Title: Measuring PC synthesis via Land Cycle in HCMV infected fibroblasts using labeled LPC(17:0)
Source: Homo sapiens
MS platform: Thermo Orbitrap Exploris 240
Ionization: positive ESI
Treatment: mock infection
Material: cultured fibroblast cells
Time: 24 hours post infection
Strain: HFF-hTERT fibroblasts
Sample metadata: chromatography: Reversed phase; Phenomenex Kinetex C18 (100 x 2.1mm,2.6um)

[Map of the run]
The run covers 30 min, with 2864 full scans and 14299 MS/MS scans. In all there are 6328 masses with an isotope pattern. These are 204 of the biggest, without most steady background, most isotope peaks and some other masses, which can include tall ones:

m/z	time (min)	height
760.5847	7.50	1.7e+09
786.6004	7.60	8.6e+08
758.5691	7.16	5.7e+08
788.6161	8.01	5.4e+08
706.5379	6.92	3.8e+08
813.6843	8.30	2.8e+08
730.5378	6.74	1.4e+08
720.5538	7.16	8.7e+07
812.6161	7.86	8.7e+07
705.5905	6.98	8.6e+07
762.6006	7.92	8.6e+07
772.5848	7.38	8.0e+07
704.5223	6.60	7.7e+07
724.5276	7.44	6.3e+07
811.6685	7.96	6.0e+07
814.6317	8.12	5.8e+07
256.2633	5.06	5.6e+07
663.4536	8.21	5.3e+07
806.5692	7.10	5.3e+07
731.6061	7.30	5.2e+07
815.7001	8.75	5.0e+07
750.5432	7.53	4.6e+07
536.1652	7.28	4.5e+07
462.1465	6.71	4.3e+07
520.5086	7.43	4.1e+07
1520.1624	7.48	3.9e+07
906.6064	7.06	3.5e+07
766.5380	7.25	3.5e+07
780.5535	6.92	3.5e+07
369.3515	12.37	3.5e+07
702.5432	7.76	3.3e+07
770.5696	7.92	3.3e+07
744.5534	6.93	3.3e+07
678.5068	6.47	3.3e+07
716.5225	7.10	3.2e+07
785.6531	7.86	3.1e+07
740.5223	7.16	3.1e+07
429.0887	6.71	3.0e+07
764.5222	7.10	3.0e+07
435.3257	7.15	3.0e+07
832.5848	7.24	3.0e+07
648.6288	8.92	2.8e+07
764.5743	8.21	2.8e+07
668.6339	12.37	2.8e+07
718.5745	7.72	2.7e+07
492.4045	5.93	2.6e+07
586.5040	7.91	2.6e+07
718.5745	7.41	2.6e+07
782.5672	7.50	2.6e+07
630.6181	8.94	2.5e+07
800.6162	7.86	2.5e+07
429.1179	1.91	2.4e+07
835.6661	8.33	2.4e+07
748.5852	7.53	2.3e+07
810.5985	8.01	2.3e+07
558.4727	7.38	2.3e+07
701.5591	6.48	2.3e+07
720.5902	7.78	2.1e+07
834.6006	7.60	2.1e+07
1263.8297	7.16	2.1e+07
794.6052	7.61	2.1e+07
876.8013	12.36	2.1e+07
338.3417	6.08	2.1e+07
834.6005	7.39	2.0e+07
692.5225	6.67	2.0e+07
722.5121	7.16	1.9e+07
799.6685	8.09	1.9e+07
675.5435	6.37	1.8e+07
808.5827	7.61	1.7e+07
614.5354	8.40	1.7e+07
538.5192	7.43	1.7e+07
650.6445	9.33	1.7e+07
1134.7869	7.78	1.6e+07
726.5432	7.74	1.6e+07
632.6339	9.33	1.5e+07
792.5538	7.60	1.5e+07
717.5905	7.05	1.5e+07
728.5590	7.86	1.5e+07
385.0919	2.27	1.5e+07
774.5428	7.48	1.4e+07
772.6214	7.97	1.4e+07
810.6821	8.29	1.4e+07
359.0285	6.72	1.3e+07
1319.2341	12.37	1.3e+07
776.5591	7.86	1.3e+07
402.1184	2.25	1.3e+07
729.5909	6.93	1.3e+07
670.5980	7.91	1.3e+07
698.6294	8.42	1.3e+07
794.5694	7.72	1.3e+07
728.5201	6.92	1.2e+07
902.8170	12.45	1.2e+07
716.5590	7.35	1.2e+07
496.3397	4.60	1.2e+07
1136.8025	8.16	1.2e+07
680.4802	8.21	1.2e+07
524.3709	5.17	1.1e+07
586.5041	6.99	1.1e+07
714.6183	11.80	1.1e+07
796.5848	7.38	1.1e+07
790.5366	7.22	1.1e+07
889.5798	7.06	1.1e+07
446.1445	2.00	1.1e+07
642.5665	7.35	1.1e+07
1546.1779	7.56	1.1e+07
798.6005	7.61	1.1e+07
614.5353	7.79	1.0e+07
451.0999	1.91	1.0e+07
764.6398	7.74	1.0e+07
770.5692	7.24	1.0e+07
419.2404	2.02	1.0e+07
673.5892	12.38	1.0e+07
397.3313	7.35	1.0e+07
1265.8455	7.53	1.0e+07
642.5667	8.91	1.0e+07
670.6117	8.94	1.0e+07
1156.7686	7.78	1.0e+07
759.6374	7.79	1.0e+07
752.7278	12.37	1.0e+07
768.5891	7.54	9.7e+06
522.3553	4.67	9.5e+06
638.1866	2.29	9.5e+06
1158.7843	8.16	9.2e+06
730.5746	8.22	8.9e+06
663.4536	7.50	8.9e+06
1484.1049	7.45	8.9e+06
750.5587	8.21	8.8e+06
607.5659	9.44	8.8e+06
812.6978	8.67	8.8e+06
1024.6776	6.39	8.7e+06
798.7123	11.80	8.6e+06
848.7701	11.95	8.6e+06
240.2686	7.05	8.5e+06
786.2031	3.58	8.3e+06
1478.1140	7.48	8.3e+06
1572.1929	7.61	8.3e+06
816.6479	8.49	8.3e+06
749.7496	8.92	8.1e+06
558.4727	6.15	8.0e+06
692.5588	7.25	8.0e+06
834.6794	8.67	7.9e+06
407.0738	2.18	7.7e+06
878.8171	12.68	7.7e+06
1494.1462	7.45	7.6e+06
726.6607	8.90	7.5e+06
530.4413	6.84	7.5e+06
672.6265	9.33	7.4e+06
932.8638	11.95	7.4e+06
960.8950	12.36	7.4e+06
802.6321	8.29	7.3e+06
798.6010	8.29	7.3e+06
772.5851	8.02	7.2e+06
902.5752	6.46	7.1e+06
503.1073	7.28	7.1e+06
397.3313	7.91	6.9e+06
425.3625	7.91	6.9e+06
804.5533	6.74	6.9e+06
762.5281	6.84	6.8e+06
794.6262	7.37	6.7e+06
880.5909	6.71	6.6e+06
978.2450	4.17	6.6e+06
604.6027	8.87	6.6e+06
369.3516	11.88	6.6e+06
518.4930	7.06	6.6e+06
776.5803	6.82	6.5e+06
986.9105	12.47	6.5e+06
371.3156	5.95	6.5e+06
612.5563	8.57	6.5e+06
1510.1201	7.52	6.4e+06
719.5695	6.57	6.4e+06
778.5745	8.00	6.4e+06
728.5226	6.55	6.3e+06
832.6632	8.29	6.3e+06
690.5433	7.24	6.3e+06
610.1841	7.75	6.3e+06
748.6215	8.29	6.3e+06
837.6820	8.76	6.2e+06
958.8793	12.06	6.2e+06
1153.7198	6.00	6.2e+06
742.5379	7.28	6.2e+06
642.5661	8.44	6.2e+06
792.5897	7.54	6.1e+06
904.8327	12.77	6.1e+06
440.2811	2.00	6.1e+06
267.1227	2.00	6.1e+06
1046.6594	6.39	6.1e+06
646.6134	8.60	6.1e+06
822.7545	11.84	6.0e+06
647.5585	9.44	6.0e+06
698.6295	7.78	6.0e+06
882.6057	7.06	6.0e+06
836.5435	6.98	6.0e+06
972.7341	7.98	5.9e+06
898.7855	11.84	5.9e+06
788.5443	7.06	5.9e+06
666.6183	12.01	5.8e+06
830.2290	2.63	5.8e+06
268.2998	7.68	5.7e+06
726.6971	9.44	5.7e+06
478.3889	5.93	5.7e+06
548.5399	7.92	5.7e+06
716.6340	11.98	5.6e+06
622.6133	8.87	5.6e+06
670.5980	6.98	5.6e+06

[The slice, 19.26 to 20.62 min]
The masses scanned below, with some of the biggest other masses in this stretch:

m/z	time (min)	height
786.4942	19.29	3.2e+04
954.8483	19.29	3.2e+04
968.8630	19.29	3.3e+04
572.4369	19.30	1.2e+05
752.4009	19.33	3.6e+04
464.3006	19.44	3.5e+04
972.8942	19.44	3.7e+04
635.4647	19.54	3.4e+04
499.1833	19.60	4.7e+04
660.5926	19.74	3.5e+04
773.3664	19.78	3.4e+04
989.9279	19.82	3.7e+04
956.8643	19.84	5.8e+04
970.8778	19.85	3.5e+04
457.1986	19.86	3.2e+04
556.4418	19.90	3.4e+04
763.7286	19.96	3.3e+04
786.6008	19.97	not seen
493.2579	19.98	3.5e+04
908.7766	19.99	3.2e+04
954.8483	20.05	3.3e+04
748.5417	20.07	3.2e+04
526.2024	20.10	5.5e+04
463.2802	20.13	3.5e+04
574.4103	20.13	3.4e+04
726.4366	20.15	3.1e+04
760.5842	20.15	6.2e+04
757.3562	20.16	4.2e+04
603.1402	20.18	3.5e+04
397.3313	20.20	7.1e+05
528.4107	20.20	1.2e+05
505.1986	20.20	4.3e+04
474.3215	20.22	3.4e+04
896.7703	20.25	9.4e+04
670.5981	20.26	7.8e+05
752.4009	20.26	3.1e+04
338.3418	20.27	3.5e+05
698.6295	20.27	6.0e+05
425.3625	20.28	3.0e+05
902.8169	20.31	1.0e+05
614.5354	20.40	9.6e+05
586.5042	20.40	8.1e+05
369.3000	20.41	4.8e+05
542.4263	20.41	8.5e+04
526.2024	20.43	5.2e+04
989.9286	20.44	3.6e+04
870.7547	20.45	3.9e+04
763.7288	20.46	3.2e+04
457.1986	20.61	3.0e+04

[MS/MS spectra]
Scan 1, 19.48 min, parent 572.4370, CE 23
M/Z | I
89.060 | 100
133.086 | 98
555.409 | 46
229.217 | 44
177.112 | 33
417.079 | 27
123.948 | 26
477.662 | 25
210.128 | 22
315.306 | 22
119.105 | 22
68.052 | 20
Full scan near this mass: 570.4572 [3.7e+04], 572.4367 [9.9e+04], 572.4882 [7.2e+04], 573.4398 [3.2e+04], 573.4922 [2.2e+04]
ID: Ion formula C28H62NO10+; adduct and structure open.
Peak assignments:
555.409: C28H59O10+
229.217: C14H29O2+
210.128: C15H16N+
177.112: C8H17O4+
133.086: C6H13O3+
89.060: C4H9O2+

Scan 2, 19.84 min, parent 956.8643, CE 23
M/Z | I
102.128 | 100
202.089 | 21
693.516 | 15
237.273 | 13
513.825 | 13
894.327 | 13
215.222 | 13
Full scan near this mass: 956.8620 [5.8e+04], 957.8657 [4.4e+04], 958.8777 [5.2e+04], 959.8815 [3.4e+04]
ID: Tentative composition C61H114NO6+.

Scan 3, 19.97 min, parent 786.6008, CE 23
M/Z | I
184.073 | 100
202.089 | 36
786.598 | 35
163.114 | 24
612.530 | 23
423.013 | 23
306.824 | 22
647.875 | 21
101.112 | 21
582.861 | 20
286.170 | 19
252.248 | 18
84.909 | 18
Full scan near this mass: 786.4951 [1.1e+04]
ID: Level 3: PC 36:2 | C44H84NO8P | [M+H]+.
Peak assignments:
786.598: C44H85NO8P+ (precursor)
184.073: C5H15NO4P+

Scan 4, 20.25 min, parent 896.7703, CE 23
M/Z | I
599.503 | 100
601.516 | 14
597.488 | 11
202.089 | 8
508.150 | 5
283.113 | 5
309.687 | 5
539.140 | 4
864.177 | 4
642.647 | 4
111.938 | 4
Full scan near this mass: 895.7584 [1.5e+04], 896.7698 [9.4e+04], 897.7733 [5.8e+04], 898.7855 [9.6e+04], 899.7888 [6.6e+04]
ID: Lipid: TG 54:6 (C57H98O6, [M+NH4]+).
Peak assignments:
599.503: C39H67O4+
597.488: C39H65O4+

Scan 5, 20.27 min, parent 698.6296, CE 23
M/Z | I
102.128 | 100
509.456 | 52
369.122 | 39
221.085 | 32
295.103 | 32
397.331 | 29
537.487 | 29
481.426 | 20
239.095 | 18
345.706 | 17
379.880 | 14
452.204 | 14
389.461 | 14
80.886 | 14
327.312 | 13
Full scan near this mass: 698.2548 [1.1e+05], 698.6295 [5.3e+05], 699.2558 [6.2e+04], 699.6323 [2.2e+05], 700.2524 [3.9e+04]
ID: Ion formula C42H84NO6+; adduct and structure open.
Peak assignments:
537.487: C34H65O4+
509.456: C32H61O4+
481.426: C30H57O4+
397.331: C24H45O4+

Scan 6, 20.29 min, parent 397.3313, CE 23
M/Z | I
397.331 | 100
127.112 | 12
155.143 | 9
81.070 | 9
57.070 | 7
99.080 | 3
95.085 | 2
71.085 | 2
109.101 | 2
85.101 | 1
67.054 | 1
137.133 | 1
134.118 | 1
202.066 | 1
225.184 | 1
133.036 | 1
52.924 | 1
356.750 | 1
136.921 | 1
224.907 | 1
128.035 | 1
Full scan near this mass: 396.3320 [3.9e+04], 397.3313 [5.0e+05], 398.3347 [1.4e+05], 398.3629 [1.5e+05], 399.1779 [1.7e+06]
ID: Ion formula C24H45O4+; adduct and structure open. Class: Fatty Acyls. Possibly formed in the source.
Peak assignments:
397.331: C24H45O4+ (precursor)
225.184: C14H25O2+
155.143: C10H19O+
137.133: C10H17+
127.112: C8H15O+
109.101: C8H13+
99.080: C6H11O+
95.085: C7H11+
85.101: C6H13+
81.070: C6H9+
71.085: C5H11+
67.054: C5H7+
57.070: C4H9+

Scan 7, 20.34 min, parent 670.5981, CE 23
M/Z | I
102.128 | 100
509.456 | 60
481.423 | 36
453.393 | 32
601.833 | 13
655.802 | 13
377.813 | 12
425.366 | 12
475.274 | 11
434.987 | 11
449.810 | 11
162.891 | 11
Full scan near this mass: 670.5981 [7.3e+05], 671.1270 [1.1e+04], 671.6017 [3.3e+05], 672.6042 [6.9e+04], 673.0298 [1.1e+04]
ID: Ion formula C40H80NO6+; adduct and structure open.
Peak assignments:
509.456: C32H61O4+
481.423: C30H57O4+
453.393: C28H53O4+

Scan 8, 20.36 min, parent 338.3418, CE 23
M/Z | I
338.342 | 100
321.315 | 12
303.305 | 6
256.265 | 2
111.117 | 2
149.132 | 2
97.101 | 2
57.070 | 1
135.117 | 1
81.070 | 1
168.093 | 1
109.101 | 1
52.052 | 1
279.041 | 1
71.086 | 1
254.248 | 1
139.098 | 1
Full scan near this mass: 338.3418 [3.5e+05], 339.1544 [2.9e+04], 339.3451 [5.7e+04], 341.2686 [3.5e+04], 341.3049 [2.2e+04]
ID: Ion formula C22H44NO+; adduct and structure open.
Peak assignments:
338.342: C22H44NO+ (precursor)
321.315: C22H41O+
303.305: C22H39+
254.248: C16H32NO+
149.132: C11H17+
135.117: C10H15+
111.117: C8H15+
109.101: C8H13+
97.101: C7H13+
81.070: C6H9+
71.086: C5H11+
57.070: C4H9+

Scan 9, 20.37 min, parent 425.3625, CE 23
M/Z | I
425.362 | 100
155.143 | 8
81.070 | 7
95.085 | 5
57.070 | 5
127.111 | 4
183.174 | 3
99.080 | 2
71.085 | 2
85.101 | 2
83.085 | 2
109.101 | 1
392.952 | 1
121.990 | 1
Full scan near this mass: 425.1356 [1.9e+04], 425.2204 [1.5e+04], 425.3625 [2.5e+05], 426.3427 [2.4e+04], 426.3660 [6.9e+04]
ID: Ion formula C26H49O4+; adduct and structure open. Possibly formed in the source.
Peak assignments:
425.362: C26H49O4+ (precursor)
183.174: C12H23O+
155.143: C10H19O+
127.111: C8H15O+
109.101: C8H13+
99.080: C6H11O+
95.085: C7H11+
85.101: C6H13+
83.085: C6H11+
81.070: C6H9+
71.085: C5H11+
57.070: C4H9+

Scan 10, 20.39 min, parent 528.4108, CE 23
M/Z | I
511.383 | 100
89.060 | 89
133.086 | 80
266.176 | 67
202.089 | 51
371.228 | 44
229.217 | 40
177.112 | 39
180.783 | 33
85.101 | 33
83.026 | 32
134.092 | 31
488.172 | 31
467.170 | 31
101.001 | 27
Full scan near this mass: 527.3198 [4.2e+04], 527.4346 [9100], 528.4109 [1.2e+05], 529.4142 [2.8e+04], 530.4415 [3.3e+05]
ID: Ion formula C26H58NO9+; adduct and structure open.
Peak assignments:
511.383: C26H55O9+
371.228: C16H35O9+
266.176: C15H24NO3+
229.217: C14H29O2+
177.112: C8H17O4+
133.086: C6H13O3+
89.060: C4H9O2+
85.101: C6H13+

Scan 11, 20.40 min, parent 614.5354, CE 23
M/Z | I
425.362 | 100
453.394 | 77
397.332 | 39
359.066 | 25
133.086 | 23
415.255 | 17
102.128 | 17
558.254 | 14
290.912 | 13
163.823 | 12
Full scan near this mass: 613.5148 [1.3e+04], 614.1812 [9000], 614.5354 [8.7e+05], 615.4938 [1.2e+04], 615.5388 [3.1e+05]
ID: Ion formula C36H72NO6+; adduct and structure open.
Peak assignments:
453.394: C28H53O4+
425.362: C26H49O4+
397.332: C24H45O4+

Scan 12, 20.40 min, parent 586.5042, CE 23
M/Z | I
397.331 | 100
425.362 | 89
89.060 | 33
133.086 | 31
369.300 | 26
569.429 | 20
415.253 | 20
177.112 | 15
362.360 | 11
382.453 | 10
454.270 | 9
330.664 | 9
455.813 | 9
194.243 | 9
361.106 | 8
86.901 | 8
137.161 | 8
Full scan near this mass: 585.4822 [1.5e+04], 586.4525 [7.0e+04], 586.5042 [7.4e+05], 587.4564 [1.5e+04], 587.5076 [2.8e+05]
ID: Tentative composition C34H68NO6+.
Peak assignments:
425.362: C26H49O4+
397.331: C24H45O4+
369.300: C22H41O4+

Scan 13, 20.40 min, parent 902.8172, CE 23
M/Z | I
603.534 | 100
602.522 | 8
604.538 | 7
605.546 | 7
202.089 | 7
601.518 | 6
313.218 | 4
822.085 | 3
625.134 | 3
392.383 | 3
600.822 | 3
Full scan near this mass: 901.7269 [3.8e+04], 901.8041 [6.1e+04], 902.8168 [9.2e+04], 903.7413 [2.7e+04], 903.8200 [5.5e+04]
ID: Level 3: TG 54:3 | C57H104O6 | [M+NH4]+. Sum composition; the individual chains are not resolved.
Peak assignments:
603.534: C39H71O4+
601.518: C39H69O4+

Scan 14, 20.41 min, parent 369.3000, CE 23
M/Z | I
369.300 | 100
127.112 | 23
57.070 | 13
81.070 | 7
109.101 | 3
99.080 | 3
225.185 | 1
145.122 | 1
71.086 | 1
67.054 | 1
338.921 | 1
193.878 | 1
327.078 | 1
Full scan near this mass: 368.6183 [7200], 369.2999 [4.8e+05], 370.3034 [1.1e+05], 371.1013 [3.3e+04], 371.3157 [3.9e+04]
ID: Ion formula C22H41O4+; adduct and structure open. Class: Fatty Acyls. Possibly formed in the source.
Peak assignments:
369.300: C22H41O4+ (precursor)
225.185: C14H25O2+
145.122: C8H17O2+
127.112: C8H15O+
109.101: C8H13+
99.080: C6H11O+
81.070: C6H9+
71.086: C5H11+
57.070: C4H9+

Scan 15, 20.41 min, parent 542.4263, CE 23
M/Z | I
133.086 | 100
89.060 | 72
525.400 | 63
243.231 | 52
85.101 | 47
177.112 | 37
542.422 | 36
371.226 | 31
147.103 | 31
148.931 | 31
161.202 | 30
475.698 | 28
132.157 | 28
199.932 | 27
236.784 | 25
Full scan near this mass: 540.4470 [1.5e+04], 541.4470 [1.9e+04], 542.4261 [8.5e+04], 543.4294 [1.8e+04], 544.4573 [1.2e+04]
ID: Ion formula C27H60NO9+; adduct and structure open.
Peak assignments:
542.422: C27H60NO9+ (precursor)
525.400: C27H57O9+
243.231: C15H31O2+
177.112: C8H17O4+
133.086: C6H13O3+
89.060: C4H9O2+
85.101: C6H13+

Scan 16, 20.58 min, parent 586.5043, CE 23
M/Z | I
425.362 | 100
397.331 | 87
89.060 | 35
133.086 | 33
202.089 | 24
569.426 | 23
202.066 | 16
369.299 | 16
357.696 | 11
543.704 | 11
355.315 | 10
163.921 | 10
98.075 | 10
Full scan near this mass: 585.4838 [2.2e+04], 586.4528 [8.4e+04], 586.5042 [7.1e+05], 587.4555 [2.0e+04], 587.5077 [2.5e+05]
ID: Tentative composition C34H68NO6+.
Peak assignments:
425.362: C26H49O4+
397.331: C24H45O4+
369.299: C22H41O4+

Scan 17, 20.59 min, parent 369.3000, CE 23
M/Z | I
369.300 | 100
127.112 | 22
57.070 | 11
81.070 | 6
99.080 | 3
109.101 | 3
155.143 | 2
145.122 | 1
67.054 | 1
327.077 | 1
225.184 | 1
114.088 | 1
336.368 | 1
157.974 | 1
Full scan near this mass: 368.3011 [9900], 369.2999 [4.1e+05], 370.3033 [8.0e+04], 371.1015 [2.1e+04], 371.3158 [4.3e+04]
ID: Ion formula C22H41O4+; adduct and structure open. Possibly formed in the source.
Peak assignments:
369.300: C22H41O4+ (precursor)
225.184: C14H25O2+
155.143: C10H19O+
145.122: C8H17O2+
127.112: C8H15O+
109.101: C8H13+
99.080: C6H11O+
81.070: C6H9+
67.054: C5H7+
57.070: C4H9+

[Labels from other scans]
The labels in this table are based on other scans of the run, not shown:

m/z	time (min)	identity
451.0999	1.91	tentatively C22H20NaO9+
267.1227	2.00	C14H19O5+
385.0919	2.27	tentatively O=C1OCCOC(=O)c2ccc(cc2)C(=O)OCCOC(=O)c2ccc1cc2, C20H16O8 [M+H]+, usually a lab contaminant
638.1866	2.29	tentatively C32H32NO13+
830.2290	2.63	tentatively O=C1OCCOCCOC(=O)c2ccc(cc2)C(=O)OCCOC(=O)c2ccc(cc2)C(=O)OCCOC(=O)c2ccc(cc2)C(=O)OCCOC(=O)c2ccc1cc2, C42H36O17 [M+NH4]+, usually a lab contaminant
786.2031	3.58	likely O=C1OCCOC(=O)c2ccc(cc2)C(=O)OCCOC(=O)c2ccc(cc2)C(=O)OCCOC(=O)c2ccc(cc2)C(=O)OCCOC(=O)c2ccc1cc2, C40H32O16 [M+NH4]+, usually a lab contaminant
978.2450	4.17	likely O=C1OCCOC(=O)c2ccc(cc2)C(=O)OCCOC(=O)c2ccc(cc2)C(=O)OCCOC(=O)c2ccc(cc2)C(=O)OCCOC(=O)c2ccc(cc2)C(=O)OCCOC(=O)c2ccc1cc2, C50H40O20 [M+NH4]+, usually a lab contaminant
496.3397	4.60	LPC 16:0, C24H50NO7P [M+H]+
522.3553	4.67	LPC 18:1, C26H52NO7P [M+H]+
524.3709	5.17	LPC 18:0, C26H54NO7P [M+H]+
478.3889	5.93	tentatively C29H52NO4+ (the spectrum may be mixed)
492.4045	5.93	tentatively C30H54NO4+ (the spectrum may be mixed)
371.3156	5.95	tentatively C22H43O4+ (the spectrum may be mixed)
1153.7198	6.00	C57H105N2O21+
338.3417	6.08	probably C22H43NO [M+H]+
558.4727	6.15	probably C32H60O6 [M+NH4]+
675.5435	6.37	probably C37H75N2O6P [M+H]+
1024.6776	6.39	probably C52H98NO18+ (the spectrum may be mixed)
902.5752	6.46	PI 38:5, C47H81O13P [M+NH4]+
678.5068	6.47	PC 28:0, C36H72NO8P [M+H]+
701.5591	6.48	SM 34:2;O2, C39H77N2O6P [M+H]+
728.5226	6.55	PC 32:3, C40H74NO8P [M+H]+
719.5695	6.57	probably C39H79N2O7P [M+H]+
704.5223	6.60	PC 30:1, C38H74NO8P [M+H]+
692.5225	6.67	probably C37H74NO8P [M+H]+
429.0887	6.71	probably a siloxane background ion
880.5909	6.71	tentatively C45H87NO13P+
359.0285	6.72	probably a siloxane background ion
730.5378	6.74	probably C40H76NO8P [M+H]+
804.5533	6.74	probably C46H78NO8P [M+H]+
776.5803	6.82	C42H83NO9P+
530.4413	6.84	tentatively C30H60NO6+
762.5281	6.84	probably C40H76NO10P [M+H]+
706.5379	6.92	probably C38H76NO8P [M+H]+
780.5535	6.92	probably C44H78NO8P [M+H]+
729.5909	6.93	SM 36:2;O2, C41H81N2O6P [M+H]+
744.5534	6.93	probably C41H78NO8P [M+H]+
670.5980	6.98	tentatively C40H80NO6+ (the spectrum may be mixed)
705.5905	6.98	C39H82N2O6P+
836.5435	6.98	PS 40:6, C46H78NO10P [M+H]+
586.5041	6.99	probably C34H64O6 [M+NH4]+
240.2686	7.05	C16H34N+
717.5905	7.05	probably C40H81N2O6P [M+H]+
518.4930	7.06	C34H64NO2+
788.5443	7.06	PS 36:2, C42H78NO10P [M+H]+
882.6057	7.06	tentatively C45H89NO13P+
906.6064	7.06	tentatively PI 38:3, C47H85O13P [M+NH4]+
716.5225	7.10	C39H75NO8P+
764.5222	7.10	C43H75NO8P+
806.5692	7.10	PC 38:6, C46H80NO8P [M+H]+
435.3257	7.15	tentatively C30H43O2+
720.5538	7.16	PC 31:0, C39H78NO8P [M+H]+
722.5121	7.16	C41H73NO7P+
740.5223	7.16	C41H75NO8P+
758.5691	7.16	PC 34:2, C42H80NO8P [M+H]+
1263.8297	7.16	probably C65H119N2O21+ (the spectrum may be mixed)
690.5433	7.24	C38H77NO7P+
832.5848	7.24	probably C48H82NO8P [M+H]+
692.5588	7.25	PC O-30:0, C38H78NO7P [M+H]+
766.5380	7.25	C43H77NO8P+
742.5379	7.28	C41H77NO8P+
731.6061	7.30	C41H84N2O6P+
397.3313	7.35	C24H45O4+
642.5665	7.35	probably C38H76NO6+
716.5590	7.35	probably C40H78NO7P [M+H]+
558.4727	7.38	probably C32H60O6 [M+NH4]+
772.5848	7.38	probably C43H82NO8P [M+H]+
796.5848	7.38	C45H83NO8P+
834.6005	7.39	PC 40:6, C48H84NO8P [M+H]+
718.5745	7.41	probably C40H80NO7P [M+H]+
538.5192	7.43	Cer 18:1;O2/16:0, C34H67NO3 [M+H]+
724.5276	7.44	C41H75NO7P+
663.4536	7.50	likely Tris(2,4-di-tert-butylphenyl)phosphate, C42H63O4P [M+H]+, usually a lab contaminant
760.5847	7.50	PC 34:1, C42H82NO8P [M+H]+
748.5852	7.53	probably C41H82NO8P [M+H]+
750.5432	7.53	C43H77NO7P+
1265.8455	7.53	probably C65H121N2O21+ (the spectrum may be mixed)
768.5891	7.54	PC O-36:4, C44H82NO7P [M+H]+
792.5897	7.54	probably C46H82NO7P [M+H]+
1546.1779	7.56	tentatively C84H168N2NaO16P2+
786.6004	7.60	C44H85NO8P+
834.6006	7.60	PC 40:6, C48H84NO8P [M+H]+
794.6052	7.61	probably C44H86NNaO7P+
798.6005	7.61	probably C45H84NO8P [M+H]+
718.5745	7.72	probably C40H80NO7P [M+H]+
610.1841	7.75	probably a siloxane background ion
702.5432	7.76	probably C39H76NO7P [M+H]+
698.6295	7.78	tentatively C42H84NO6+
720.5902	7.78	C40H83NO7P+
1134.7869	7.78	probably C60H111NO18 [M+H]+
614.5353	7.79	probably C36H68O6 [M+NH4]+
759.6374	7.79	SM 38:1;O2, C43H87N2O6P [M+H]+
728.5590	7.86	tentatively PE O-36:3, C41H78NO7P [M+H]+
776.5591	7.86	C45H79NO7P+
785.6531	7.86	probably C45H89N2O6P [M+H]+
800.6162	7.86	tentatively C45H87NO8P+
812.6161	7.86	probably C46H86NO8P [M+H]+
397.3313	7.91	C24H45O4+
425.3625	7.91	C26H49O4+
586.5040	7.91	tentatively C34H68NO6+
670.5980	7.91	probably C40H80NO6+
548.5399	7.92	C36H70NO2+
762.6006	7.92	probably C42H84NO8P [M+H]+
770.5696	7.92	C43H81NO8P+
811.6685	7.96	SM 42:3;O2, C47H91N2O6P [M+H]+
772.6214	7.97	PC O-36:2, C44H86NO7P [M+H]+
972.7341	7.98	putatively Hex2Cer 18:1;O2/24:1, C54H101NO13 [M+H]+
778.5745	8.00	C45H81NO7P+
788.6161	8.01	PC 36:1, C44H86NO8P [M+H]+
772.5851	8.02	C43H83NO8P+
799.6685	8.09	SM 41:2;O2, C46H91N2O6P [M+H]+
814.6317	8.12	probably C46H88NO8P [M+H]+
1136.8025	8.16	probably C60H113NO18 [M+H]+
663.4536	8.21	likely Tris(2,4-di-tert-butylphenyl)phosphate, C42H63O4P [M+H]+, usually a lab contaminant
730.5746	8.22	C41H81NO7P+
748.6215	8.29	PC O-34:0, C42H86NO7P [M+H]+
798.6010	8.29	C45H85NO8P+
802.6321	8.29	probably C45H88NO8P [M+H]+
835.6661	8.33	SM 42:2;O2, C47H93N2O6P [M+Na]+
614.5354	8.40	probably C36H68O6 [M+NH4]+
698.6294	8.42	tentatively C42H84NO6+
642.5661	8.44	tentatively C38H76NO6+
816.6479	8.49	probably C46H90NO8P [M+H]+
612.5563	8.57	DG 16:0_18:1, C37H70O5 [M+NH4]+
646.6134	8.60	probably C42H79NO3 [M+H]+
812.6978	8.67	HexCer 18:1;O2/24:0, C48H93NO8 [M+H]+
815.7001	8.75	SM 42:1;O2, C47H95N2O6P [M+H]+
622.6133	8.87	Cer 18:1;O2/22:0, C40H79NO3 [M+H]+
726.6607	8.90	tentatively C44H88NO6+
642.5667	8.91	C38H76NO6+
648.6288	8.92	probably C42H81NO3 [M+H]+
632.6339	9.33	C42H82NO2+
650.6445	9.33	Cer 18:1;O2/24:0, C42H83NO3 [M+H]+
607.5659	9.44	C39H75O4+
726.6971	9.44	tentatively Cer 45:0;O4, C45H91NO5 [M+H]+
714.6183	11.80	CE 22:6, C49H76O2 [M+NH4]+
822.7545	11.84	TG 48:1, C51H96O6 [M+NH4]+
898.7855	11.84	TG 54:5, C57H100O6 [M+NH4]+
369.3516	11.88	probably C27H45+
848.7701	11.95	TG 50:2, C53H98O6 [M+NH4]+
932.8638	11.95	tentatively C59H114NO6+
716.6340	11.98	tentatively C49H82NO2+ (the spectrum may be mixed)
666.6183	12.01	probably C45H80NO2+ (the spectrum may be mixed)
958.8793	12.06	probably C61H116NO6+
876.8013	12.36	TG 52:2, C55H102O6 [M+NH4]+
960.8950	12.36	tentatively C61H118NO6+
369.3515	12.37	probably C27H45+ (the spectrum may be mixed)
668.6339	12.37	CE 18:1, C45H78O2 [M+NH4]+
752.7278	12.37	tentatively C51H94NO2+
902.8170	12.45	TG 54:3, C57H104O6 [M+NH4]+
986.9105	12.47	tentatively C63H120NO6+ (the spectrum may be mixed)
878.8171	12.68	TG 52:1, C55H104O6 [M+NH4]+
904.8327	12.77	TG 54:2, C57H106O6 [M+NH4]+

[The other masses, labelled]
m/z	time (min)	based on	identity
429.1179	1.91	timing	probably [M+H]+ of the molecule that gives 451.0999 (tentatively C22H20O9)
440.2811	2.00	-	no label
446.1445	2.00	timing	probably [M+NH4]+ of the molecule that gives 451.0999 (tentatively C22H20O9)
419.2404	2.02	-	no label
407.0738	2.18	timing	probably [M+Na]+ of the molecule that gives 385.0919 (C20H16O8), usually a lab contaminant
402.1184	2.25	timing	probably [M+NH4]+ of the molecule that gives 385.0919 (C20H16O8), usually a lab contaminant
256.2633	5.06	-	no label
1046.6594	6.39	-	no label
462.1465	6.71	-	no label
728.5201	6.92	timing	probably [M+Na]+ of the molecule that gives 706.5379 (C38H76NO8P)
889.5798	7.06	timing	probably [M+H]+ of the molecule that gives 906.6064 (tentatively PI 38:3)
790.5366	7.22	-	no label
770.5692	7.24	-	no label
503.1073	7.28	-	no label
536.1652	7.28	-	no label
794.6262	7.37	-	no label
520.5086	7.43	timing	probably [M+H-H2O]+ of the molecule that gives 538.5192 (Cer 18:1;O2/16:0)
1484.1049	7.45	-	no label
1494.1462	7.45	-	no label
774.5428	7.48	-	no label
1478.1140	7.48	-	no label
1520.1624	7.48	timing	probably [2M+H]+ of the molecule that gives 760.5847 (PC 34:1)
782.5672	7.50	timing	probably [M+Na]+ of the molecule that gives 760.5847 (PC 34:1)
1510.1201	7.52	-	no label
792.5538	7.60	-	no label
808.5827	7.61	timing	probably [M+Na]+ of the molecule that gives 786.6004 (C44H84NO8P)
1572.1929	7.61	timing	probably [2M+H]+ of the molecule that gives 786.6004 (C44H84NO8P)
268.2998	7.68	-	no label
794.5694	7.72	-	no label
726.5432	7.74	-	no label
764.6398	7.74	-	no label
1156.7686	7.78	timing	probably [M+Na]+ of the molecule that gives 1134.7869 (C60H111NO18)
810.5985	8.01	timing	probably [M+Na]+ of the molecule that gives 788.6161 (PC 36:1)
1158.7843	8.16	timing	probably [M+Na]+ of the molecule that gives 1136.8025 (C60H113NO18)
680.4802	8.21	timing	probably [M+NH4]+ of the molecule that gives 663.4536 (likely Tris(2,4-di-tert-butylphenyl)phosphate), usually a lab contaminant
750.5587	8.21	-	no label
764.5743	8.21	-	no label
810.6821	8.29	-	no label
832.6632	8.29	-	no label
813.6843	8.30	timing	probably [M+H]+ of the molecule that gives 835.6661 (SM 42:2;O2)
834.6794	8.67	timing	probably [M+Na]+ of the molecule that gives 812.6978 (HexCer 18:1;O2/24:0)
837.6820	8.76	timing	probably [M+Na]+ of the molecule that gives 815.7001 (SM 42:1;O2)
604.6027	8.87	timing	probably [M+H-H2O]+ of the molecule that gives 622.6133 (Cer 18:1;O2/22:0)
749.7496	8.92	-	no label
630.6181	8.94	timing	probably [M+H-H2O]+ of the molecule that gives 648.6288 (C42H81NO3)
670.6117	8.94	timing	probably [M+Na]+ of the molecule that gives 648.6288 (C42H81NO3)
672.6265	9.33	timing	probably [M+Na]+ of the molecule that gives 650.6445 (Cer 18:1;O2/24:0)
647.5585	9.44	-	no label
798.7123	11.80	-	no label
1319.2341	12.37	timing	probably [2M+NH4]+ of the molecule that gives 668.6339 (CE 18:1)
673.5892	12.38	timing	probably [M+Na]+ of the molecule that gives 668.6339 (CE 18:1)
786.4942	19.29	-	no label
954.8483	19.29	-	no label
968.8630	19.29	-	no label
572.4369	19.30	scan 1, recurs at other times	C28H62NO10+ (perhaps background, or a peak's tail)
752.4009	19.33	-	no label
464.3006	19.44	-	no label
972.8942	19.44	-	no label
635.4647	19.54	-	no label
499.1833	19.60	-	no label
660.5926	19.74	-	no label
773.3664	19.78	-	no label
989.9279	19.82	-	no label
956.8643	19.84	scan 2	tentatively C61H114NO6+
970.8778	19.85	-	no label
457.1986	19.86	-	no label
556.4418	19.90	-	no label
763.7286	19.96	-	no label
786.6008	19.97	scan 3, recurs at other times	PC 36:2, C44H84NO8P [M+H]+ (not in the survey scan, so doubtful) (perhaps background, or a peak's tail)
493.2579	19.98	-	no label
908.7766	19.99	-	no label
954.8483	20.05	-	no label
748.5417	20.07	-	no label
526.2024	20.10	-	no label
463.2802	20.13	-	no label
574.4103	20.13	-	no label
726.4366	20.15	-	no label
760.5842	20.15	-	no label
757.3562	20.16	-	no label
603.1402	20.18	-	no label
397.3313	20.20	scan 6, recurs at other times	C24H45O4+ (perhaps background, or a peak's tail)
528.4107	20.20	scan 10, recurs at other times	C26H58NO9+ (perhaps background, or a peak's tail)
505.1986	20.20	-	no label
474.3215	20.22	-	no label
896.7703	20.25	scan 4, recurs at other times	TG 54:6, C57H98O6 [M+NH4]+ (perhaps background, or a peak's tail)
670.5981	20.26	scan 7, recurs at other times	C40H80NO6+ (perhaps background, or a peak's tail)
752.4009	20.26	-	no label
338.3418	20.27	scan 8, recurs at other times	C22H44NO+ (perhaps background, or a peak's tail)
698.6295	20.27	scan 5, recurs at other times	C42H84NO6+ (perhaps background, or a peak's tail)
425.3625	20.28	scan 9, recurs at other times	C26H49O4+ (perhaps background, or a peak's tail)
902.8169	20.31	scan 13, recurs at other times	TG 54:3, C57H104O6 [M+NH4]+ (perhaps background, or a peak's tail)
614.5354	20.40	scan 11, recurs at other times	C36H72NO6+ (perhaps background, or a peak's tail)
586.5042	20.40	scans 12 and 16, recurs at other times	tentatively C34H68NO6+ (perhaps background, or a peak's tail)
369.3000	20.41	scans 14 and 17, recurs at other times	C22H41O4+ (perhaps background, or a peak's tail)
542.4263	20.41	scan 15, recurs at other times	C27H60NO9+ (perhaps background, or a peak's tail)
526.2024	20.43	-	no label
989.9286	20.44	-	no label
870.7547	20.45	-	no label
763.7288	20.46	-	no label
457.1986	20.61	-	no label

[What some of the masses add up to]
- At 1.91 min, 3 masses probably come from one molecule, C22H20O9: 451.0999 [M+Na]+, 429.1179 [M+H]+ and 446.1445 [M+NH4]+.
- At 2.27 min, 3 masses probably come from one molecule, tentatively O=C1OCCOC(=O)c2ccc(cc2)C(=O)OCCOC(=O)c2ccc1cc2 (C20H16O8), usually a lab contaminant: 385.0919 [M+H]+, 407.0738 [M+Na]+ and 402.1184 [M+NH4]+.
- At 6.92 min, 2 masses probably come from one molecule, C38H76NO8P: 706.5379 [M+H]+ and 728.5201 [M+Na]+.
- At 7.06 min, 2 masses probably come from one molecule, tentatively PI 38:3 (C47H85O13P): 906.6064 [M+NH4]+ and 889.5798 [M+H]+.
- At 7.43 min, 2 masses probably come from one molecule, Cer 18:1;O2/16:0 (C34H67NO3): 538.5192 [M+H]+ and 520.5086 [M+H-H2O]+.
- At 7.50 min, 3 masses probably come from one molecule, PC 34:1 (C42H82NO8P): 760.5847 [M+H]+, 782.5672 [M+Na]+ and 1520.1624 [2M+H]+.
- At 7.60 min, 3 masses probably come from one molecule, C44H84NO8P: 786.6004 [M+H]+, 808.5827 [M+Na]+ and 1572.1929 [2M+H]+.
- At 7.78 min, 2 masses probably come from one molecule, C60H111NO18: 1134.7869 [M+H]+ and 1156.7686 [M+Na]+.
- At 8.01 min, 2 masses probably come from one molecule, PC 36:1 (C44H86NO8P): 788.6161 [M+H]+ and 810.5985 [M+Na]+.
- At 8.16 min, 2 masses probably come from one molecule, C60H113NO18: 1136.8025 [M+H]+ and 1158.7843 [M+Na]+.
- At 8.21 min, 2 masses probably come from one molecule, likely Tris(2,4-di-tert-butylphenyl)phosphate (C42H63O4P), usually a lab contaminant: 663.4536 [M+H]+ and 680.4802 [M+NH4]+.
- At 8.33 min, 2 masses probably come from one molecule, SM 42:2;O2 (C47H93N2O6P): 835.6661 [M+Na]+ and 813.6843 [M+H]+.
- At 8.67 min, 2 masses probably come from one molecule, HexCer 18:1;O2/24:0 (C48H93NO8): 812.6978 [M+H]+ and 834.6794 [M+Na]+.
- At 8.75 min, 2 masses probably come from one molecule, SM 42:1;O2 (C47H95N2O6P): 815.7001 [M+H]+ and 837.6820 [M+Na]+.
- At 8.87 min, 2 masses probably come from one molecule, Cer 18:1;O2/22:0 (C40H79NO3): 622.6133 [M+H]+ and 604.6027 [M+H-H2O]+.
- At 8.92 min, 3 masses probably come from one molecule, C42H81NO3: 648.6288 [M+H]+, 670.6117 [M+Na]+ and 630.6181 [M+H-H2O]+.
- At 9.33 min, 2 masses probably come from one molecule, Cer 18:1;O2/24:0 (C42H83NO3): 650.6445 [M+H]+ and 672.6265 [M+Na]+.
- At 12.37 min, 3 masses probably come from one molecule, CE 18:1 (C45H78O2): 668.6339 [M+NH4]+, 673.5892 [M+Na]+ and 1319.2341 [2M+NH4]+.